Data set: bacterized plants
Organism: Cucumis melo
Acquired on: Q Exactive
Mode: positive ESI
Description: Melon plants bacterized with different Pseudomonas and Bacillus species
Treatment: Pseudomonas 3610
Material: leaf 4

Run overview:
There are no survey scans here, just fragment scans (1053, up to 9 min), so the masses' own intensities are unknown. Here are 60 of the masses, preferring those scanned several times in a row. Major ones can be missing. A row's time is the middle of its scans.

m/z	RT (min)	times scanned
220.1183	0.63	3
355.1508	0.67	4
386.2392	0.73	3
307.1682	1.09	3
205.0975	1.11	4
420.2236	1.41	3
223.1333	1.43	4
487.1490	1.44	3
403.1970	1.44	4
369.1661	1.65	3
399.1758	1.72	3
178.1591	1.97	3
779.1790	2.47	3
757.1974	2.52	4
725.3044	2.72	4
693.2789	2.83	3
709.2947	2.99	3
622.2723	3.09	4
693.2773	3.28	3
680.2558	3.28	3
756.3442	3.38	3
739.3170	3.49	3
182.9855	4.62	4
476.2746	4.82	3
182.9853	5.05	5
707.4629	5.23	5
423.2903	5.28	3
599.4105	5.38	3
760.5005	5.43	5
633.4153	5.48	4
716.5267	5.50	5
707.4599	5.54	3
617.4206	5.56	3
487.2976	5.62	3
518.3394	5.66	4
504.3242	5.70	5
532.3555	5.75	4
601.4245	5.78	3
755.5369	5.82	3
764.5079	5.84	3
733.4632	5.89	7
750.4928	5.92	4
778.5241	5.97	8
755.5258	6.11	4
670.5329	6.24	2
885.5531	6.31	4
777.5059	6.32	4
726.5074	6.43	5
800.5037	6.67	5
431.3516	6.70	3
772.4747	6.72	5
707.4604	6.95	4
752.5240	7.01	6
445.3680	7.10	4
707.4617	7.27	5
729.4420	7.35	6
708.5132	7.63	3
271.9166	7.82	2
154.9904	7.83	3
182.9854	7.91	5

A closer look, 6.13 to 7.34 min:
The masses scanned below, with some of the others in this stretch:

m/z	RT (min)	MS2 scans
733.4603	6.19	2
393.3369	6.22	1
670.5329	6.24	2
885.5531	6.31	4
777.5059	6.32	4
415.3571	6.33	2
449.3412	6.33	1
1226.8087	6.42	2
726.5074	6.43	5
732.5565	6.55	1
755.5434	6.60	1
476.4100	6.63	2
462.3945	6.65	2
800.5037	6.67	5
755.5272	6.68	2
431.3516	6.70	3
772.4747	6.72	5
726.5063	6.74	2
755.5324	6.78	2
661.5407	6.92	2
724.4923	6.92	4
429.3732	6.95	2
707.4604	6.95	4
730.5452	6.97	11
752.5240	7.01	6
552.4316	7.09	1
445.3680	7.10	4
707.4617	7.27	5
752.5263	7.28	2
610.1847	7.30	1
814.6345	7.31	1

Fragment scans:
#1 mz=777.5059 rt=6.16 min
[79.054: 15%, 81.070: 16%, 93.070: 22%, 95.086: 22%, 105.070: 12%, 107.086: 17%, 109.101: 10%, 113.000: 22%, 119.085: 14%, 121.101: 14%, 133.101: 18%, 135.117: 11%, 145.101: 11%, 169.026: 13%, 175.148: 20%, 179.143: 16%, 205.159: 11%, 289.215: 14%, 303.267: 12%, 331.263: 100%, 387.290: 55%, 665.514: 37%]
By mass alone: 145.101 C11H13+, 135.117 C10H15+, 133.101 C10H13+, 121.101 C9H13+, 119.085 C9H11+, 109.101 C8H13+, 107.086 C8H11+, 105.070 C8H9+, 95.086 C7H11+, 93.070 C7H9+, 81.070 C6H9+, 79.054 C6H7+.

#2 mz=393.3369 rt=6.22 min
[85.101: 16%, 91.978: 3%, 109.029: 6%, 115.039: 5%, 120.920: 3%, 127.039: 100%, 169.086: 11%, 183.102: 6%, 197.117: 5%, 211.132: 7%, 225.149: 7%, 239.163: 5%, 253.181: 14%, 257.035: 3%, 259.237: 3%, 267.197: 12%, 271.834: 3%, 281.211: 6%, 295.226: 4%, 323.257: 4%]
By mass alone: 127.039 C6H7O3+, 115.039 C5H7O3+, 109.029 C6H5O2+, 85.101 C6H13+.

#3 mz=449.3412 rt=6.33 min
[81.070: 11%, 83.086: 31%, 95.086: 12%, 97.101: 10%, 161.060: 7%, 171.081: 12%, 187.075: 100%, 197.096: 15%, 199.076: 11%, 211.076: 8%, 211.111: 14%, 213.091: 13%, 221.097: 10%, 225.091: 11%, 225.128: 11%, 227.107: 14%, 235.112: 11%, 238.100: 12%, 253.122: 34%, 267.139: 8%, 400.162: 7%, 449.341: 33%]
Tentative composition C31H45O2+. Class: Prenol lipids.
Assigned peaks: 81.070 C6H9+ | 83.086 C6H11+ | 95.086 C7H11+ | 97.101 C7H13+ | 161.060 C10H9O2+ | 171.081 C12H11O+ | 187.075 C12H11O2+ | 197.096 C14H13O+ | 199.076 C13H11O2+ | 211.076 C14H11O2+ | 213.091 C14H13O2+ | 225.091 C15H13O2+ | 225.128 C16H17O+ | 227.107 C15H15O2+ | 235.112 C17H15O+ | 238.100 C16H14O2+• | 253.122 C17H17O2+ loss of C14H28 | 267.139 C18H19O2+ loss of C13H26 | 449.341 C31H45O2+ (precursor)

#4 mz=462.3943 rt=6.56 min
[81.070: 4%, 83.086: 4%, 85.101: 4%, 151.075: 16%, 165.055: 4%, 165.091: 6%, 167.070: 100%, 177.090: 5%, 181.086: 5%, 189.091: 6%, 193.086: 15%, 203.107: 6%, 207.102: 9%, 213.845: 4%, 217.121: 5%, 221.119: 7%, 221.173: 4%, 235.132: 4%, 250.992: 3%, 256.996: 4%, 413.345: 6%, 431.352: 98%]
Losses from the precursor: CH5N to 431.352. Candidate ion formulas, none certain: C29H52NO3+, score 0.80. The first would be C29H51NO3 as [M+H]+. Assuming C29H52NO3+: assigned ions: 431.352 C28H47O3+, 235.132 C14H19O3+, 207.102 C12H15O3+, 203.107 C13H15O2+, 193.086 C11H13O3+, 189.091 C12H13O2+, 181.086 C10H13O3+, 167.070 C9H11O3+, 165.091 C10H13O2+, 151.075 C9H11O2+, 85.101 C6H13+, 83.086 C6H11+.

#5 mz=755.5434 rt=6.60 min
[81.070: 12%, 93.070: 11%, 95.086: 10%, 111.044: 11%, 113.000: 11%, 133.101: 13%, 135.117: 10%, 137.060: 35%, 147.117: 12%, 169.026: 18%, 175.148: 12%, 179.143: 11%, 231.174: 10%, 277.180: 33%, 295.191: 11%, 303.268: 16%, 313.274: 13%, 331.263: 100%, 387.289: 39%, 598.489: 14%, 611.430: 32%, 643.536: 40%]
Tentative composition C42H77NO8P+. The selected precursor is its M+1 isotope peak.

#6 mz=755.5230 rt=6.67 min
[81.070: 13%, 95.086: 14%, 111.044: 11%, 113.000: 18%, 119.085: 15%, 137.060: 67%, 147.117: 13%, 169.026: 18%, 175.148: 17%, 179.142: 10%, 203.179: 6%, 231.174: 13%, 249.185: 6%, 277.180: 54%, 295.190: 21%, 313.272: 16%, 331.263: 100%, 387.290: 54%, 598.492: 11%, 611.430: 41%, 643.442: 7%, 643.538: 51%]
By mass alone: 147.117 C11H15+, 119.085 C9H11+, 111.044 C6H7O2+, 95.086 C7H11+, 81.070 C6H9+.

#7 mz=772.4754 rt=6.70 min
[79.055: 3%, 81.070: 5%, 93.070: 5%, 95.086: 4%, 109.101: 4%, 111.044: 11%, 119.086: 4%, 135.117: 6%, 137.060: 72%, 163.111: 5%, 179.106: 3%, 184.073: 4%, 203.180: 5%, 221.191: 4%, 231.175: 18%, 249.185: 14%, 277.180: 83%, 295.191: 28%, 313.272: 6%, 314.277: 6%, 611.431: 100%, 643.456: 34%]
By mass alone: 135.117 C10H15+, 111.044 C6H7O2+, 93.070 C7H9+, 81.070 C6H9+.

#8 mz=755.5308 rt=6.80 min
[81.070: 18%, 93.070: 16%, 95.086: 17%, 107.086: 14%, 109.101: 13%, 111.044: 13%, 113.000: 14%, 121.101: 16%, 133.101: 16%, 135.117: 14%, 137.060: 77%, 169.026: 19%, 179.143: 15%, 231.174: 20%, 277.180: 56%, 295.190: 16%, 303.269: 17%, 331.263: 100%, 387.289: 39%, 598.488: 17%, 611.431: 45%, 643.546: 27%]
By mass alone: 135.117 C10H15+, 133.101 C10H13+, 121.101 C9H13+, 111.044 C6H7O2+, 109.101 C8H13+, 107.086 C8H11+, 95.086 C7H11+, 93.070 C7H9+, 81.070 C6H9+.

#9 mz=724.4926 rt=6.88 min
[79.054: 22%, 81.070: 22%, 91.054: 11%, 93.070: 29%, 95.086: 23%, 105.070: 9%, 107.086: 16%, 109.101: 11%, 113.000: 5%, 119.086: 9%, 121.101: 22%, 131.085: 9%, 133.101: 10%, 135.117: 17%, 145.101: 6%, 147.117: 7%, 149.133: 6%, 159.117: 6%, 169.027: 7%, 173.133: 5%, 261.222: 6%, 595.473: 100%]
Tentative composition C40H71NO8P+.
Assigned peaks: 79.054 C6H7+ | 81.070 C6H9+ | 91.054 C7H7+ | 93.070 C7H9+ | 95.086 C7H11+ | 105.070 C8H9+ | 107.086 C8H11+ | 109.101 C8H13+ | 113.000 CH6O4P+ | 119.086 C9H11+ | 121.101 C9H13+ | 131.085 C10H11+ | 133.101 C10H13+ | 135.117 C10H15+ | 145.101 C11H13+ | 147.117 C11H15+ | 149.133 C11H17+ | 159.117 C12H15+ | 169.027 C4H10O5P+ | 173.133 C13H17+ | 261.222 C18H29O+

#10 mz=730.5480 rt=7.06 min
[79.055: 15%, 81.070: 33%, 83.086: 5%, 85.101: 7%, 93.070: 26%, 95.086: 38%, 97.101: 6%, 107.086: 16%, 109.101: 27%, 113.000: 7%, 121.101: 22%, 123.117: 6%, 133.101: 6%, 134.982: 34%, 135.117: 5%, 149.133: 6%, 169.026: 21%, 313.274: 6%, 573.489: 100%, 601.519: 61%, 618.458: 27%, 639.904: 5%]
Tentative composition C40H76NO10+. The call may need more than this one scan.
Assigned peaks: 79.055 C6H7+ | 81.070 C6H9+ | 83.086 C6H11+ | 85.101 C6H13+ | 93.070 C7H9+ | 95.086 C7H11+ | 97.101 C7H13+ | 107.086 C8H11+ | 109.101 C8H13+ | 121.101 C9H13+ | 123.117 C9H15+ | 133.101 C10H13+ | 135.117 C10H15+ | 149.133 C11H17+ | 313.274 C19H37O3+ | 573.489 C37H65O4+ | 601.519 C39H69O4+ | 618.458 C33H64NO9+ loss of C7H12O
Possible structures for C40H75NO10 [M+H]+ (probability): CCCCCCC=CCCCCCCCCCC(O)C(COC1OC(C(=O)O)C(O)C(O)C1O)NC(=O)C(O)CCCCCCCCCCCC 0.24 | other 0.76

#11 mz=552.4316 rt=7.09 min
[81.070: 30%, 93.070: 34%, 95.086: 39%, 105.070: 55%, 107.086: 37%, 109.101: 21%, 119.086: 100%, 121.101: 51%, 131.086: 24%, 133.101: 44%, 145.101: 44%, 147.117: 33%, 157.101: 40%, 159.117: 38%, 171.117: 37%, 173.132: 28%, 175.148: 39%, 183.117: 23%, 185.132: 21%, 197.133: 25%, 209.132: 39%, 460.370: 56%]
By mass alone: 173.132 C13H17+, 171.117 C13H15+, 159.117 C12H15+, 157.101 C12H13+, 147.117 C11H15+, 145.101 C11H13+, 133.101 C10H13+, 131.086 C10H11+, 121.101 C9H13+, 119.086 C9H11+, 109.101 C8H13+, 107.086 C8H11+, 105.070 C8H9+, 95.086 C7H11+, 93.070 C7H9+, 81.070 C6H9+. Candidate ion formulas, none certain: C38H54N3+, score 0.15.

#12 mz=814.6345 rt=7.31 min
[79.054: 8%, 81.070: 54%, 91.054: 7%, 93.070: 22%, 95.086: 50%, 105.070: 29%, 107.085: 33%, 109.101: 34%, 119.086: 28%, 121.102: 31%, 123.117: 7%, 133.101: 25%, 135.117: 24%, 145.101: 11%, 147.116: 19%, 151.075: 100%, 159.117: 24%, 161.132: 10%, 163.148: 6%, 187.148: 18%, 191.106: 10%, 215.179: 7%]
By mass alone: 163.148 C12H19+, 161.132 C12H17+, 159.117 C12H15+, 147.116 C11H15+, 145.101 C11H13+, 135.117 C10H15+, 133.101 C10H13+, 123.117 C9H15+, 121.102 C9H13+, 119.086 C9H11+, 109.101 C8H13+, 107.085 C8H11+, 105.070 C8H9+, 95.086 C7H11+, 93.070 C7H9+, 91.054 C7H7+, 81.070 C6H9+, 79.054 C6H7+.

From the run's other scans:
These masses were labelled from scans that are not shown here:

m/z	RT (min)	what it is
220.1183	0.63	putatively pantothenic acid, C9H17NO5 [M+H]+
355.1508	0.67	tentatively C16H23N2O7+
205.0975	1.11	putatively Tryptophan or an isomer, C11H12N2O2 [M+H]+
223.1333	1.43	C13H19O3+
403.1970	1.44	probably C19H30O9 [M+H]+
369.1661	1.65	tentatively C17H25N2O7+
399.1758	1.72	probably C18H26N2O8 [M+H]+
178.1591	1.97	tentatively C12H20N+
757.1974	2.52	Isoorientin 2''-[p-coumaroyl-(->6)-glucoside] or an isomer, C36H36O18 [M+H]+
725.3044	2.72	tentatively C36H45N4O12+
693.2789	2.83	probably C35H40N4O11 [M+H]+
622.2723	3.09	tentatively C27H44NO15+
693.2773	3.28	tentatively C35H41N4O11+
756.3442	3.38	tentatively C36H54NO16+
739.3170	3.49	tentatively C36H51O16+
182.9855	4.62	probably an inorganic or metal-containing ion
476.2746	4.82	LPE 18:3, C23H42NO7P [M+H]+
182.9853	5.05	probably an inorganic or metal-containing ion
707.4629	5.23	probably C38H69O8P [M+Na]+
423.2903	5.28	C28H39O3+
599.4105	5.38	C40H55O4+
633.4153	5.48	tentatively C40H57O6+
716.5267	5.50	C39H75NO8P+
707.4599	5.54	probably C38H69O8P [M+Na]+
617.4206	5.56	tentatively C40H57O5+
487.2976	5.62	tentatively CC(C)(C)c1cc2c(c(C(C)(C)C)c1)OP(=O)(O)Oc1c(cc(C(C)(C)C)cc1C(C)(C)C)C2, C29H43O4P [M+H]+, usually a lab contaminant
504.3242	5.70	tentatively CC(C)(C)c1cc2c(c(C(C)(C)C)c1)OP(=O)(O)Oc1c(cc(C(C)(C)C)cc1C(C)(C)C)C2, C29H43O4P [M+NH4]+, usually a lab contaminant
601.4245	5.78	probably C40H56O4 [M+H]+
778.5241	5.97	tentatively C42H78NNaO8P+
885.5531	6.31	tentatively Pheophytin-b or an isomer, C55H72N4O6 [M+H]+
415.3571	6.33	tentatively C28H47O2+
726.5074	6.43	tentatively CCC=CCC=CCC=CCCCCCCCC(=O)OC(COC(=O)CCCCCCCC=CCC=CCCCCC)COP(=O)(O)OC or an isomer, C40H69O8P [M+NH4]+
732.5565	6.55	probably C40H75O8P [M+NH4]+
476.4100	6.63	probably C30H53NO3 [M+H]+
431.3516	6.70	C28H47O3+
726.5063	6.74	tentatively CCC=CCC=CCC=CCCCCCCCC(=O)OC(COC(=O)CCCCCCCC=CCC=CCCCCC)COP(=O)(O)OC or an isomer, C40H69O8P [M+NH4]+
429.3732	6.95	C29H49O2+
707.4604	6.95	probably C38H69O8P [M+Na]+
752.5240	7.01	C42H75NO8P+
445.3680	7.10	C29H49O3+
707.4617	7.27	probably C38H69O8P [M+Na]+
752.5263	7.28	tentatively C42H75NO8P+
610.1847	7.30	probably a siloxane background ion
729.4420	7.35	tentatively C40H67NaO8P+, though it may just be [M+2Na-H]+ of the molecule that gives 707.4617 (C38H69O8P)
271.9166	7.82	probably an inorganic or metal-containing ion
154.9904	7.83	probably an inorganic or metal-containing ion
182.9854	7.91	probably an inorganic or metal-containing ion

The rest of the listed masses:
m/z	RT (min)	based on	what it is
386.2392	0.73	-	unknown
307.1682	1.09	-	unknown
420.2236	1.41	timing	probably [M+NH4]+ of the molecule that gives 403.1970 (C19H30O9)
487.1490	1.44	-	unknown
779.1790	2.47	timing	probably [M+Na]+ of the molecule that gives 757.1974 (C36H36O18)
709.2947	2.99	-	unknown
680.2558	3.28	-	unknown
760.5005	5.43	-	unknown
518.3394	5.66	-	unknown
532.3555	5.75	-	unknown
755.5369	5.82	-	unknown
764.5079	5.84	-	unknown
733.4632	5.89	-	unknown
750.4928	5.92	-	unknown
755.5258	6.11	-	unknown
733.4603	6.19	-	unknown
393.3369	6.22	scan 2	unknown
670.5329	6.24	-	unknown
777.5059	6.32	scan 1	unknown
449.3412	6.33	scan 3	tentatively C31H45O2+
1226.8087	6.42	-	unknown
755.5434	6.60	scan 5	perhaps an isotope peak of C42H77NO8P+
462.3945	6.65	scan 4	unknown
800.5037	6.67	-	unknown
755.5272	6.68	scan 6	unknown
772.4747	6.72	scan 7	unknown
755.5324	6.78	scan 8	unknown
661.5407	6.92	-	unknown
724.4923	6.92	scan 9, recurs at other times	tentatively C40H71NO8P+ (perhaps background, or a peak's tail)
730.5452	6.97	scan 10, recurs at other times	tentatively C40H76NO10+ (perhaps background, or a peak's tail)
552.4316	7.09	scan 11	unknown
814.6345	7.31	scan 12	unknown
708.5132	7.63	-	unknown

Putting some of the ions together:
- At 1.44 min, 2 masses probably come from one molecule, C19H30O9: 403.1970 [M+H]+ and 420.2236 [M+NH4]+.
- At 2.52 min, 2 masses probably come from one molecule, Isoorientin 2''-[p-coumaroyl-(->6)-glucoside] or an isomer (C36H36O18): 757.1974 [M+H]+ and 779.1790 [M+Na]+.